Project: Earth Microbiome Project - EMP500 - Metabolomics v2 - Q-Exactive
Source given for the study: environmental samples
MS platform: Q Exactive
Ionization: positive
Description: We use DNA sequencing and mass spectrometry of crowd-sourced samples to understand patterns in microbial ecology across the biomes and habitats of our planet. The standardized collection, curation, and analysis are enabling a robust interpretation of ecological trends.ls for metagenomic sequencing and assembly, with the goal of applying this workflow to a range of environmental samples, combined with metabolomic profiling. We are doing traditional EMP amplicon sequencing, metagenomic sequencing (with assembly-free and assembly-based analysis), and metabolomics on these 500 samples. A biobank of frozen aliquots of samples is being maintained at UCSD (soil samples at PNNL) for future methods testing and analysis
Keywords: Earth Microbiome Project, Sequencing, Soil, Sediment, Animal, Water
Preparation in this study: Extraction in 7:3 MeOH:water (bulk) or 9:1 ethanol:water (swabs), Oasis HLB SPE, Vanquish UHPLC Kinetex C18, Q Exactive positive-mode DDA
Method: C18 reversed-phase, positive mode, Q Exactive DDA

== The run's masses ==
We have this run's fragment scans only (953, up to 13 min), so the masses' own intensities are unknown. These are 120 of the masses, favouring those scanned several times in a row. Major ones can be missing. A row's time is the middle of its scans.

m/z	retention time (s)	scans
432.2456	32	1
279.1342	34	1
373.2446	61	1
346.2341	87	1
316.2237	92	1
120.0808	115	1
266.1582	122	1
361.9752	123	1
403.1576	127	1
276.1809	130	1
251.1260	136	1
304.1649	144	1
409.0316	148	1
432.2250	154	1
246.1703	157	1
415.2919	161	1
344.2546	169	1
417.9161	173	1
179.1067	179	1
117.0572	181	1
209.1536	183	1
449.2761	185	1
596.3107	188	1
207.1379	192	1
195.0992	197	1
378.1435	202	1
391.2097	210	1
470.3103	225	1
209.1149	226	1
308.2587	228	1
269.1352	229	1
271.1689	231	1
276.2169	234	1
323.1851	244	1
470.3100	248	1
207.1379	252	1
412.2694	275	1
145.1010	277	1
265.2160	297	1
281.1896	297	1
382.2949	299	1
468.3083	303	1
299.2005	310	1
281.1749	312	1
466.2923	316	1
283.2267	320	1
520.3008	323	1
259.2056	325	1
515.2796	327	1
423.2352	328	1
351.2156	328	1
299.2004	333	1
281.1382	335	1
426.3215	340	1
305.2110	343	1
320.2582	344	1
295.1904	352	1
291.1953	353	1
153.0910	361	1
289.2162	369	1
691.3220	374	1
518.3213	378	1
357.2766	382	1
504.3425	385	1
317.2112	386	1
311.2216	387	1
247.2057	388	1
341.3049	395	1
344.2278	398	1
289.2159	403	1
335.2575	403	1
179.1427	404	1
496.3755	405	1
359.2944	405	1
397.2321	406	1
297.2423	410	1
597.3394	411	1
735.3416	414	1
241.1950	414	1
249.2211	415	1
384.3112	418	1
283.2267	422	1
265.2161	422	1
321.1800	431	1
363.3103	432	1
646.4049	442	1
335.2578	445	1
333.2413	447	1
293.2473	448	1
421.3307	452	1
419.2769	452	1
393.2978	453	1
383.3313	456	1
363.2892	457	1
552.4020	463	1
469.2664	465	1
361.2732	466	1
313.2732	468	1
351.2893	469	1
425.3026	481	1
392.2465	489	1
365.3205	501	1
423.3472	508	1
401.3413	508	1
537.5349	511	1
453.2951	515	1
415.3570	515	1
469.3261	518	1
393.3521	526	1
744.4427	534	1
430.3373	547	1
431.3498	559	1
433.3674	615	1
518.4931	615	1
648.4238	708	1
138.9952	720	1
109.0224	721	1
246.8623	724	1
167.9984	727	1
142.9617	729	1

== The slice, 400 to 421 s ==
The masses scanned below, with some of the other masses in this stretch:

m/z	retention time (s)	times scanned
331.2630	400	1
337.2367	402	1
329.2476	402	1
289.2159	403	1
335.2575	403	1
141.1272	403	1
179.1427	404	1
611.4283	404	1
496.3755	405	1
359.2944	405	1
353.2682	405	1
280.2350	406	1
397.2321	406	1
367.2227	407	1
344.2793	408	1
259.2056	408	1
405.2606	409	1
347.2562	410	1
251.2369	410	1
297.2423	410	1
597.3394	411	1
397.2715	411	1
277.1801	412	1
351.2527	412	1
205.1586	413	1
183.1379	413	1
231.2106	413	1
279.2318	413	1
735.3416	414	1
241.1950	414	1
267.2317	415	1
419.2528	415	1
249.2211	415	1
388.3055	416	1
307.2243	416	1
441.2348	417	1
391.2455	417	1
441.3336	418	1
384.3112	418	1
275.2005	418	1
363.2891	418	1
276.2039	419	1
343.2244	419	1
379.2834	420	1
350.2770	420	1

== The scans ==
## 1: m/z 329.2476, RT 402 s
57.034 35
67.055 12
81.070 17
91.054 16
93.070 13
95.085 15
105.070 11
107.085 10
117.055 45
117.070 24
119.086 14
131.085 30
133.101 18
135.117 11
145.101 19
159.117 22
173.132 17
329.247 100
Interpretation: Ion formula C22H33O2+; adduct and structure open.
Peak assignments: 57.034: C3H5O+; 67.055: C5H7+; 81.070: C6H9+; 91.054: C7H7+; 93.070: C7H9+; 95.085: C7H11+; 105.070: C8H9+; 107.085: C8H11+; 117.070: C9H9+; 119.086: C9H11+; 131.085: C10H11+ (C12H22O2 lost); 133.101: C10H13+ (C12H20O2 lost); 135.117: C10H15+ (C12H18O2 lost); 145.101: C11H13+ (C11H20O2 lost); 159.117: C12H15+ (C10H18O2 lost); 173.132: C13H17+ (C9H16O2 lost); 329.247: C22H33O2+ precursor

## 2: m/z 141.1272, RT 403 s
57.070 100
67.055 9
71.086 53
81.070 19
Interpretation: Ion formula C9H17O+; adduct and structure open.
Peak assignments: 57.070: C4H9+ (C5H8O lost); 67.055: C5H7+ (C4H10O lost); 71.086: C5H11+ (C4H6O lost); 81.070: C6H9+ (C3H8O lost)

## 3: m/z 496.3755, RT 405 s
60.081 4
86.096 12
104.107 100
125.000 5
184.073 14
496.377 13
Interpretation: Likely the lipid LPC O-17:0 (C25H54NO6P, [M+H]+).
Peak assignments: 60.081: C3H10N+; 86.096: C5H12N+; 104.107: C5H14NO+; 125.000: C2H6O4P+; 184.073: C5H15NO4P+; 496.377: C25H55NO6P+ precursor

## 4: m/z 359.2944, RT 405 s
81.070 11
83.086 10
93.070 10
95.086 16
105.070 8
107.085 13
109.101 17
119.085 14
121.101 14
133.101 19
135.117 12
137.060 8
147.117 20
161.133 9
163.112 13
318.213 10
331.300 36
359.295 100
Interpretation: Ion formula C24H39O2+; adduct and structure open.
Peak assignments: 81.070: C6H9+; 83.086: C6H11+; 93.070: C7H9+; 95.086: C7H11+; 105.070: C8H9+; 107.085: C8H11+; 109.101: C8H13+; 119.085: C9H11+; 121.101: C9H13+; 133.101: C10H13+; 135.117: C10H15+; 137.060: C8H9O2+; 147.117: C11H15+; 161.133: C12H17+ (C12H22O2 lost); 163.112: C11H15O+ (C13H24O lost); 331.300: C23H39O+ (CO lost); 359.295: C24H39O2+ precursor

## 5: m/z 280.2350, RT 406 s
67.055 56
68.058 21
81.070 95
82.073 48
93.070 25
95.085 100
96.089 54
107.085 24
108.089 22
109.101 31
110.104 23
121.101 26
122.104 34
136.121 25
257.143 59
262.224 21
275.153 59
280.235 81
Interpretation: Ion formula C18H31O2+; adduct and structure open. What was isolated is the M+1 isotope of that ion.

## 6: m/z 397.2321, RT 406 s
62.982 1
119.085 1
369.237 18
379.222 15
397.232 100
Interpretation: Ranked ion formulas (unconfirmed): C20H33N2O6+, score 0.75. The first would be C20H32N2O6 as [M+H]+. Assuming C20H33N2O6+: assigned product ions: 379.222 C20H31N2O5+, 369.237 C19H33N2O5+, 119.085 C9H11+. Mass differences fit H2O to 379.222, CO to 369.237.

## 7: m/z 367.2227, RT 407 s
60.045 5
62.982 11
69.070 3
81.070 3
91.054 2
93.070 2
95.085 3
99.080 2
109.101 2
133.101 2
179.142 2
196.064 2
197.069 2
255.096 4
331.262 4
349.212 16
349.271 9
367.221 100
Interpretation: Mass differences fit H2O to 349.212. By mass alone: 133.101 C10H13+, 109.101 C8H13+, 99.080 C6H11O+, 95.085 C7H11+, 93.070 C7H9+, 91.054 C7H7+, 81.070 C6H9+, 69.070 C5H9+, 60.045 C2H6NO+.

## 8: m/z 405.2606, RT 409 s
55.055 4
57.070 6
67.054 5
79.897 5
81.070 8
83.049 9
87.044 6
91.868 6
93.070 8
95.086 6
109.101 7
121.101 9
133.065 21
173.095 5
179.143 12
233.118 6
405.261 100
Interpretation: C22H38NaO5+; most likely C22H38O5 as [M+Na]+. No structure assigned. This scan alone may not settle the call.
Peak assignments: 55.055: C4H7+; 57.070: C4H9+; 67.054: C5H7+; 81.070: C6H9+; 83.049: C5H7O+; 87.044: C4H7O2+; 93.070: C7H9+; 95.086: C7H11+; 109.101: C8H13+; 121.101: C9H13+; 133.065: C9H9O+; 179.143: C12H19O+; 405.261: C22H38NaO5+ precursor
Candidates for C22H38O5 [M+Na]+, with the chance of each: CCCCCC(C=CC1C(OC)CC(O)C1CC=CCCCC(=O)O)OC, p=11%; COC1(C=CCCCCCCO)CCCC1(CC=CCCCC(=O)O)OC, p=6%; COC1CCC(CC=CCCCC(=O)O)(OC)C1C=CCCCCCCO, p=3%; other, p=80%

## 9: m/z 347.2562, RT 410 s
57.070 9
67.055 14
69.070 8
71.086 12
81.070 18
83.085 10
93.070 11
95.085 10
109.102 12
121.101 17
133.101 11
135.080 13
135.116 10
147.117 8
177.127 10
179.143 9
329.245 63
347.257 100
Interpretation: Ion formula probably C20H36NaO3+. Another ion of the same compound would help confirm this.
Peak assignments: 57.070: C4H9+; 67.055: C5H7+; 69.070: C5H9+; 71.086: C5H11+; 81.070: C6H9+; 83.085: C6H11+; 93.070: C7H9+; 95.085: C7H11+; 109.102: C8H13+; 121.101: C9H13+; 133.101: C10H13+; 135.080: C9H11O+; 135.116: C10H15+; 147.117: C11H15+; 177.127: C12H17O+; 179.143: C12H19O+ (C8H17NaO2 lost); 329.245: C20H34NaO2+ (H2O lost); 347.257: C20H36NaO3+ precursor

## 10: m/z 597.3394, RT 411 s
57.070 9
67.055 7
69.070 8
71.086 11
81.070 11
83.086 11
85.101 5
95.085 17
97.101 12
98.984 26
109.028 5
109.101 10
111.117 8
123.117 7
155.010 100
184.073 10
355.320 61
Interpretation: Tentatively the lipid LPI 19:0 (C28H55O12P, [M+H-H2O]+).
Peak assignments: 57.070: C4H9+; 67.055: C5H7+; 69.070: C5H9+; 71.086: C5H11+; 81.070: C6H9+; 83.086: C6H11+; 85.101: C6H13+; 95.085: C7H11+; 97.101: C7H13+; 98.984: H4O4P+; 109.028: C6H5O2+; 109.101: C8H13+; 111.117: C8H15+; 123.117: C9H15+; 155.010: C3H8O5P+; 355.320: C22H43O3+

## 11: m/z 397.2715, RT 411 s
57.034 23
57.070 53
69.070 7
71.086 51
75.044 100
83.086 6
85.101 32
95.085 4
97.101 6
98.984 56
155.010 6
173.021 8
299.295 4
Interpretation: Tentatively the lipid LPA O-16:0 (C19H41O6P, [M+H]+).
Peak assignments: 57.034: C3H5O+; 57.070: C4H9+; 69.070: C5H9+; 71.086: C5H11+; 75.044: C3H7O2+; 83.086: C6H11+; 85.101: C6H13+; 95.085: C7H11+; 97.101: C7H13+; 98.984: H4O4P+; 155.010: C3H8O5P+; 173.021: C3H10O6P+; 299.295: C19H39O2+ (H3PO4 lost)

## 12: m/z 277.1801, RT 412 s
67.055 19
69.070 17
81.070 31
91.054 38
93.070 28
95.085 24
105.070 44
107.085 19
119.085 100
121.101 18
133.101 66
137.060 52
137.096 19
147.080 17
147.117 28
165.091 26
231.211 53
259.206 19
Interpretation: Ion formula probably C17H25O3+. This scan alone may not settle the call.
Peak assignments: 67.055: C5H7+; 69.070: C5H9+; 81.070: C6H9+ (C11H16O3 lost); 91.054: C7H7+ (C10H18O3 lost); 93.070: C7H9+ (C10H16O3 lost); 95.085: C7H11+ (C10H14O3 lost); 105.070: C8H9+ (C9H16O3 lost); 107.085: C8H11+ (C9H14O3 lost); 119.085: C9H11+ (C8H14O3 lost); 121.101: C9H13+ (C8H12O3 lost); 133.101: C10H13+ (C7H12O3 lost); 137.060: C8H9O2+ (C9H16O lost); 137.096: C9H13O+ (C8H12O2 lost); 147.080: C10H11O+ (C7H14O2 lost); 147.117: C11H15+ (C6H10O3 lost); 165.091: C10H13O2+ (C7H12O lost)

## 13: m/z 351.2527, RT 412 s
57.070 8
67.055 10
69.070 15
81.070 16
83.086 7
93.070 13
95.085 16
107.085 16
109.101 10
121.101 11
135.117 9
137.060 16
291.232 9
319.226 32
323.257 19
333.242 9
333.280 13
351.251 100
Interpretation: [M+H]+ of C21H34O4; probably 10-Gingerol, CCCCCCCCCC(O)CC(=O)CCc1ccc(O)c(OC)c1 or a near isomer.
Peak assignments: 57.070: C4H9+; 67.055: C5H7+; 69.070: C5H9+; 81.070: C6H9+; 83.086: C6H11+; 93.070: C7H9+; 95.085: C7H11+; 107.085: C8H11+; 109.101: C8H13+; 121.101: C9H13+; 135.117: C10H15+; 137.060: C8H9O2+; 291.232: C19H31O2+ (C2H4O2 lost); 319.226: C20H31O3+ (CH4O lost); 323.257: C20H35O3+ (CO lost); 333.242: C21H33O3+ (H2O lost); 351.251: C21H35O4+ precursor

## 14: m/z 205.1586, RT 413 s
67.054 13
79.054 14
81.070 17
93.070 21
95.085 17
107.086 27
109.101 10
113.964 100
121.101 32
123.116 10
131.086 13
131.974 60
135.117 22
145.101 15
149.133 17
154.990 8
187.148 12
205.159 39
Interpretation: Ion formula C14H21O+; adduct and structure open.
Peak assignments: 67.054: C5H7+ (C9H14O lost); 79.054: C6H7+ (C8H14O lost); 81.070: C6H9+ (C8H12O lost); 93.070: C7H9+ (C7H12O lost); 95.085: C7H11+ (C7H10O lost); 107.086: C8H11+ (C6H10O lost); 109.101: C8H13+ (C6H8O lost); 121.101: C9H13+ (C5H8O lost); 123.116: C9H15+ (C5H6O lost); 131.086: C10H11+ (C4H10O lost); 135.117: C10H15+ (C4H6O lost); 145.101: C11H13+ (C3H8O lost); 149.133: C11H17+ (C3H4O lost); 187.148: C14H19+ (H2O lost); 205.159: C14H21O+ precursor
Candidates for C14H20O [M+H]+, with the chance of each: 2-Benzylidene-1-heptanol, CCCCCC(=Cc1ccccc1)CO, p=12%; other, p=88%

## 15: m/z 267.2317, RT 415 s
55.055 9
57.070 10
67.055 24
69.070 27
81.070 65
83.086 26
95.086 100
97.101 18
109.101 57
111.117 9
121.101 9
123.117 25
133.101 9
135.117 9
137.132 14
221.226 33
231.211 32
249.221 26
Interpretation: Level 3: related to the [M+H-2H2O]+ ion of bempedoic acid, CC(C)(CCCCCC(O)CCCCCC(C)(C)C(=O)O)C(=O)O, with -C2H2O (-42.0106 Da). 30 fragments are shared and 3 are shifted. Ion formula C17H31O2+. The link is tentative.
Peak assignments: 55.055: C4H7+; 57.070: C4H9+; 67.055: C5H7+; 69.070: C5H9+ (C12H22O2 lost); 81.070: C6H9+ (C11H22O2 lost); 83.086: C6H11+ (C11H20O2 lost); 95.086: C7H11+ (C10H20O2 lost); 97.101: C7H13+ (C10H18O2 lost); 109.101: C8H13+ (C9H18O2 lost); 111.117: C8H15+ (C9H16O2 lost); 121.101: C9H13+ (C8H18O2 lost); 123.117: C9H15+ (C8H16O2 lost); 135.117: C10H15+ (C7H16O2 lost); 137.132: C10H17+ (C7H14O2 lost); 221.226: C16H29+ (CH2O2 lost); 231.211: C17H27+ (2 H2O lost); 249.221: C17H29O+ (H2O lost)

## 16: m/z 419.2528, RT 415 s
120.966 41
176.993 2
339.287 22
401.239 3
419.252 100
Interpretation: Comes out with scan 11, and the two masses fit one molecule, C19H41O6P, as [M+H]+ there and [M+Na]+ here. So this ion is probably C19H41NaO6P+.

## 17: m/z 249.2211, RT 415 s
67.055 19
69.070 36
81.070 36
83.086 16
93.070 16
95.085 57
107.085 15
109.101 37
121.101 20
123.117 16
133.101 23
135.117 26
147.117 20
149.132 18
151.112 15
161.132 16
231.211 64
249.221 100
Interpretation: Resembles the [M+H-H2O]+ spectrum of FA 18:2 (m/z 263.2369); the precursor differs by -CH2. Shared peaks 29, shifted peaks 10. Ion formula C17H29O+.
Peak assignments: 67.055: C5H7+ (C12H22O lost); 69.070: C5H9+ (C12H20O lost); 81.070: C6H9+ (C11H20O lost); 83.086: C6H11+ (C11H18O lost); 93.070: C7H9+ (C10H20O lost); 95.085: C7H11+ (C10H18O lost); 107.085: C8H11+ (C9H18O lost); 109.101: C8H13+ (C9H16O lost); 121.101: C9H13+ (C8H16O lost); 123.117: C9H15+ (C8H14O lost); 133.101: C10H13+ (C7H16O lost); 135.117: C10H15+ (C7H14O lost); 147.117: C11H15+ (C6H14O lost); 149.132: C11H17+ (C6H12O lost); 151.112: C10H15O+ (C7H14 lost); 161.132: C12H17+ (C5H12O lost); 231.211: C17H27+ (H2O lost); 249.221: C17H29O+ precursor

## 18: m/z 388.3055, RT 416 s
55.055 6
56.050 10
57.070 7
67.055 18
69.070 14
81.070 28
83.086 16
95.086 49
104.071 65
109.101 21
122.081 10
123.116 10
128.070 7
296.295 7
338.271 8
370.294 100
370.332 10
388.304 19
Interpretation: Ion formula C21H42NO5+; adduct and structure open.
Peak assignments: 55.055: C4H7+; 56.050: C3H6N+; 57.070: C4H9+; 67.055: C5H7+; 69.070: C5H9+; 81.070: C6H9+; 83.086: C6H11+; 95.086: C7H11+; 104.071: C4H10NO2+; 109.101: C8H13+; 122.081: C4H12NO3+; 123.116: C9H15+; 128.070: C6H10NO2+; 296.295: C19H38NO+ (C2H4O4 lost); 370.294: C21H40NO4+ (H2O lost); 388.304: C21H42NO5+ precursor

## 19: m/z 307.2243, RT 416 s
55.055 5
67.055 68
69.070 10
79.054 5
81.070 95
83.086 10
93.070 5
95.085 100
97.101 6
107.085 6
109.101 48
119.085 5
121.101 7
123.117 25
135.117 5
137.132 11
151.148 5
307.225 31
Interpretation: Ion formula C17H32NaO3+; adduct and structure open. Another ion of the same compound would help confirm this.
Peak assignments: 55.055: C4H7+; 67.055: C5H7+; 69.070: C5H9+; 79.054: C6H7+; 81.070: C6H9+; 83.086: C6H11+; 93.070: C7H9+; 95.085: C7H11+; 97.101: C7H13+; 107.085: C8H11+; 109.101: C8H13+ (C9H19NaO3 lost); 119.085: C9H11+; 121.101: C9H13+; 123.117: C9H15+ (C8H17NaO3 lost); 135.117: C10H15+; 137.132: C10H17+ (C7H15NaO3 lost); 151.148: C11H19+ (C6H13NaO3 lost); 307.225: C17H32NaO3+ precursor

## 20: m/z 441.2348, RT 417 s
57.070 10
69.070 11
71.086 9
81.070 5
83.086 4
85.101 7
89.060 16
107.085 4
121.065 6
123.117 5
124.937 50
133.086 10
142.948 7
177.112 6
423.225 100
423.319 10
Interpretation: Mass differences fit H2O to 423.225. By mass alone: 133.086 C6H13O3+, 123.117 C9H15+, 121.065 C8H9O+, 89.060 C4H9O2+, 85.101 C6H13+, 71.086 C5H11+, 69.070 C5H9+.

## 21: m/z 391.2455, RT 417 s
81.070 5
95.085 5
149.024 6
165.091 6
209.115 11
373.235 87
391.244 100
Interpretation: C21H36NaO5+; most likely C21H36O5 as [M+Na]+. No structure assigned. Class: Fatty Acyls.
Peak assignments: 81.070: C6H9+; 95.085: C7H11+; 149.024: C8H5O3+; 165.091: C10H13O2+; 209.115: C10H18NaO3+ (C11H18O2 lost); 373.235: C21H34NaO4+ (H2O lost); 391.244: C21H36NaO5+ precursor
Candidates for C21H36O5 [M+Na]+, with the chance of each: CCCCC(O)CC=CC1C(O)CC(=O)C1CCCCCCC(=O)OC, p=10%; Carboprost, CCCCCC(C)(O)C=CC1C(O)CC(O)C1CC=CCCCC(=O)O, p=9%; CCCC(C)(O)CC=CC1C(O)CC(=O)C1CCCCCCC(=O)OC, p=4%; CCCCC(C)(O)CC=CC1C(O)CC(=O)C1CCCCCC(=O)OC, p=3%; CCCCCC(O)C=CC1C(O)CC(=O)C1CCCCCCC(=O)OC, p=3%; other, p=71%

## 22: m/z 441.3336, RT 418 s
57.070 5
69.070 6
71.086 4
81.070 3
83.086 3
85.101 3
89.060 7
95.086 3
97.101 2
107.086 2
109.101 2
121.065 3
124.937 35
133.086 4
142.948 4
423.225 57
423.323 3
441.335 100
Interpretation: Ion formula probably C27H46NaO3+. Another ion of the same compound would help confirm this.

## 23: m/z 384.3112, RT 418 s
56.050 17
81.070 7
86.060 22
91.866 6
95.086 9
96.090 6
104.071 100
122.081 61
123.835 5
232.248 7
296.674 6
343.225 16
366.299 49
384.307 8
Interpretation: Ion formula C22H42NO4+; adduct and structure open.
Peak assignments: 56.050: C3H6N+; 81.070: C6H9+; 86.060: C4H8NO+; 95.086: C7H11+; 104.071: C4H10NO2+; 122.081: C4H12NO3+; 384.307: C22H42NO4+ precursor

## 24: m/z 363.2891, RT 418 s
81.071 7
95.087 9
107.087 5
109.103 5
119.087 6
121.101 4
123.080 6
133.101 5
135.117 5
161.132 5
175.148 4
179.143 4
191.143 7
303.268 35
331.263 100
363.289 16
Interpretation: C23H39O3+; most likely C23H38O3 as [M+H]+. No structure assigned.
Peak assignments: 121.101: C9H13+; 123.080: C8H11O+; 133.101: C10H13+; 135.117: C10H15+; 161.132: C12H17+; 175.148: C13H19+ (C10H20O3 lost); 179.143: C12H19O+ (C11H20O2 lost); 191.143: C13H19O+ (C10H20O2 lost); 303.268: C21H35O+ (C2H4O2 lost); 331.263: C22H35O2+ (CH4O lost); 363.289: C23H39O3+ precursor

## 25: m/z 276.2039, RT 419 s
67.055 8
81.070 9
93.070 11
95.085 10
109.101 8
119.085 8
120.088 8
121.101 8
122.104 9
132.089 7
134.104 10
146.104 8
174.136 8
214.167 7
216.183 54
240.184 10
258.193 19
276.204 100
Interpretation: Ion formula C18H27O2+; adduct and structure open. What was isolated is the M+1 isotope of that ion.

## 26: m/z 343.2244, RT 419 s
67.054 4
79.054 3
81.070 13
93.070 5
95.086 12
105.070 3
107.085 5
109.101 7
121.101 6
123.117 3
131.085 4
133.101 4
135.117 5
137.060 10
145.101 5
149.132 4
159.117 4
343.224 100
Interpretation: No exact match. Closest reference: FA 20:3 ([M+Na]+ 329.2451), shifted by +13.9793 (+O -H2). 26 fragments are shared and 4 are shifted. Formula C20H32O3, [M+Na]+. Treat the relationship as a lead only.
Peak assignments: 67.054: C5H7+; 79.054: C6H7+; 81.070: C6H9+; 93.070: C7H9+; 95.086: C7H11+; 105.070: C8H9+; 107.085: C8H11+; 109.101: C8H13+; 121.101: C9H13+; 123.117: C9H15+; 131.085: C10H11+; 133.101: C10H13+; 135.117: C10H15+; 145.101: C11H13+ (C9H19NaO3 lost); 149.132: C11H17+ (C9H15NaO3 lost); 159.117: C12H15+ (C8H17NaO3 lost); 343.224: C20H32NaO3+ precursor

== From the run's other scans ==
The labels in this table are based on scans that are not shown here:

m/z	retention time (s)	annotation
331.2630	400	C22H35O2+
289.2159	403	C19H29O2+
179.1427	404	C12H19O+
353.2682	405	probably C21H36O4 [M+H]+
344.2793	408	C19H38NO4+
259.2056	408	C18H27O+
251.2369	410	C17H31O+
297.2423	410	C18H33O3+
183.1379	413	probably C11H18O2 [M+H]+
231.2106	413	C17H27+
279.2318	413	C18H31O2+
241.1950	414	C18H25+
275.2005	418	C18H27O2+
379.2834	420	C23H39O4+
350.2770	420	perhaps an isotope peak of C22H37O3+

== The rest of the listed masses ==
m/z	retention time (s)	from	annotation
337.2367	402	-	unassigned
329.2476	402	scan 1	C22H33O2+
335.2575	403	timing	probably [M+H-H2O]+ of the molecule that gives 353.2682 (C21H36O4)
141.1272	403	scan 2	C9H17O+
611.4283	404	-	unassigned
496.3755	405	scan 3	likely LPC O-17:0, C25H54NO6P [M+H]+
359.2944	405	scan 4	C24H39O2+
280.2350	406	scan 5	perhaps an isotope peak of C18H31O2+
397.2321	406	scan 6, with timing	probably [M+2Na-H]+ of the molecule that gives 353.2682 (C21H36O4)
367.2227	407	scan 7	unassigned
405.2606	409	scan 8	probably C22H38O5 [M+Na]+
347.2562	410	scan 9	tentatively C20H36NaO3+
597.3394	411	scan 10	tentatively LPI 19:0, C28H55O12P [M+H-H2O]+
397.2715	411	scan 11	tentatively LPA O-16:0, C19H41O6P [M+H]+
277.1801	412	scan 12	tentatively C17H25O3+
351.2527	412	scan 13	likely 10-Gingerol or an isomer, C21H34O4 [M+H]+
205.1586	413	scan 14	C14H21O+
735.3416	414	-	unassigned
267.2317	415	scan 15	C17H31O2+
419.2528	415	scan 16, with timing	probably [M+Na]+ of the molecule that gives 397.2715 (tentatively LPA O-16:0)
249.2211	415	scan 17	C17H29O+
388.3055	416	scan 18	C21H42NO5+
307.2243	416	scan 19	probably C17H32NaO3+
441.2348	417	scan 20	unassigned
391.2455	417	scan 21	probably C21H36O5 [M+Na]+
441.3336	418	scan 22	tentatively C27H46NaO3+
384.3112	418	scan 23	C22H42NO4+
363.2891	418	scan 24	probably C23H38O3 [M+H]+
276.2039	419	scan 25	perhaps an isotope peak of C18H27O2+
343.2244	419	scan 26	probably C20H32O3 [M+Na]+

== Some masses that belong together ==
- At 405 s, 3 masses probably come from one molecule, C21H36O4: 353.2682 [M+H]+, 335.2575 [M+H-H2O]+ and 397.2321 [M+2Na-H]+.
- At 411 s, 2 masses probably come from one molecule, tentatively LPA O-16:0 (C19H41O6P): 397.2715 [M+H]+ and 419.2528 [M+Na]+.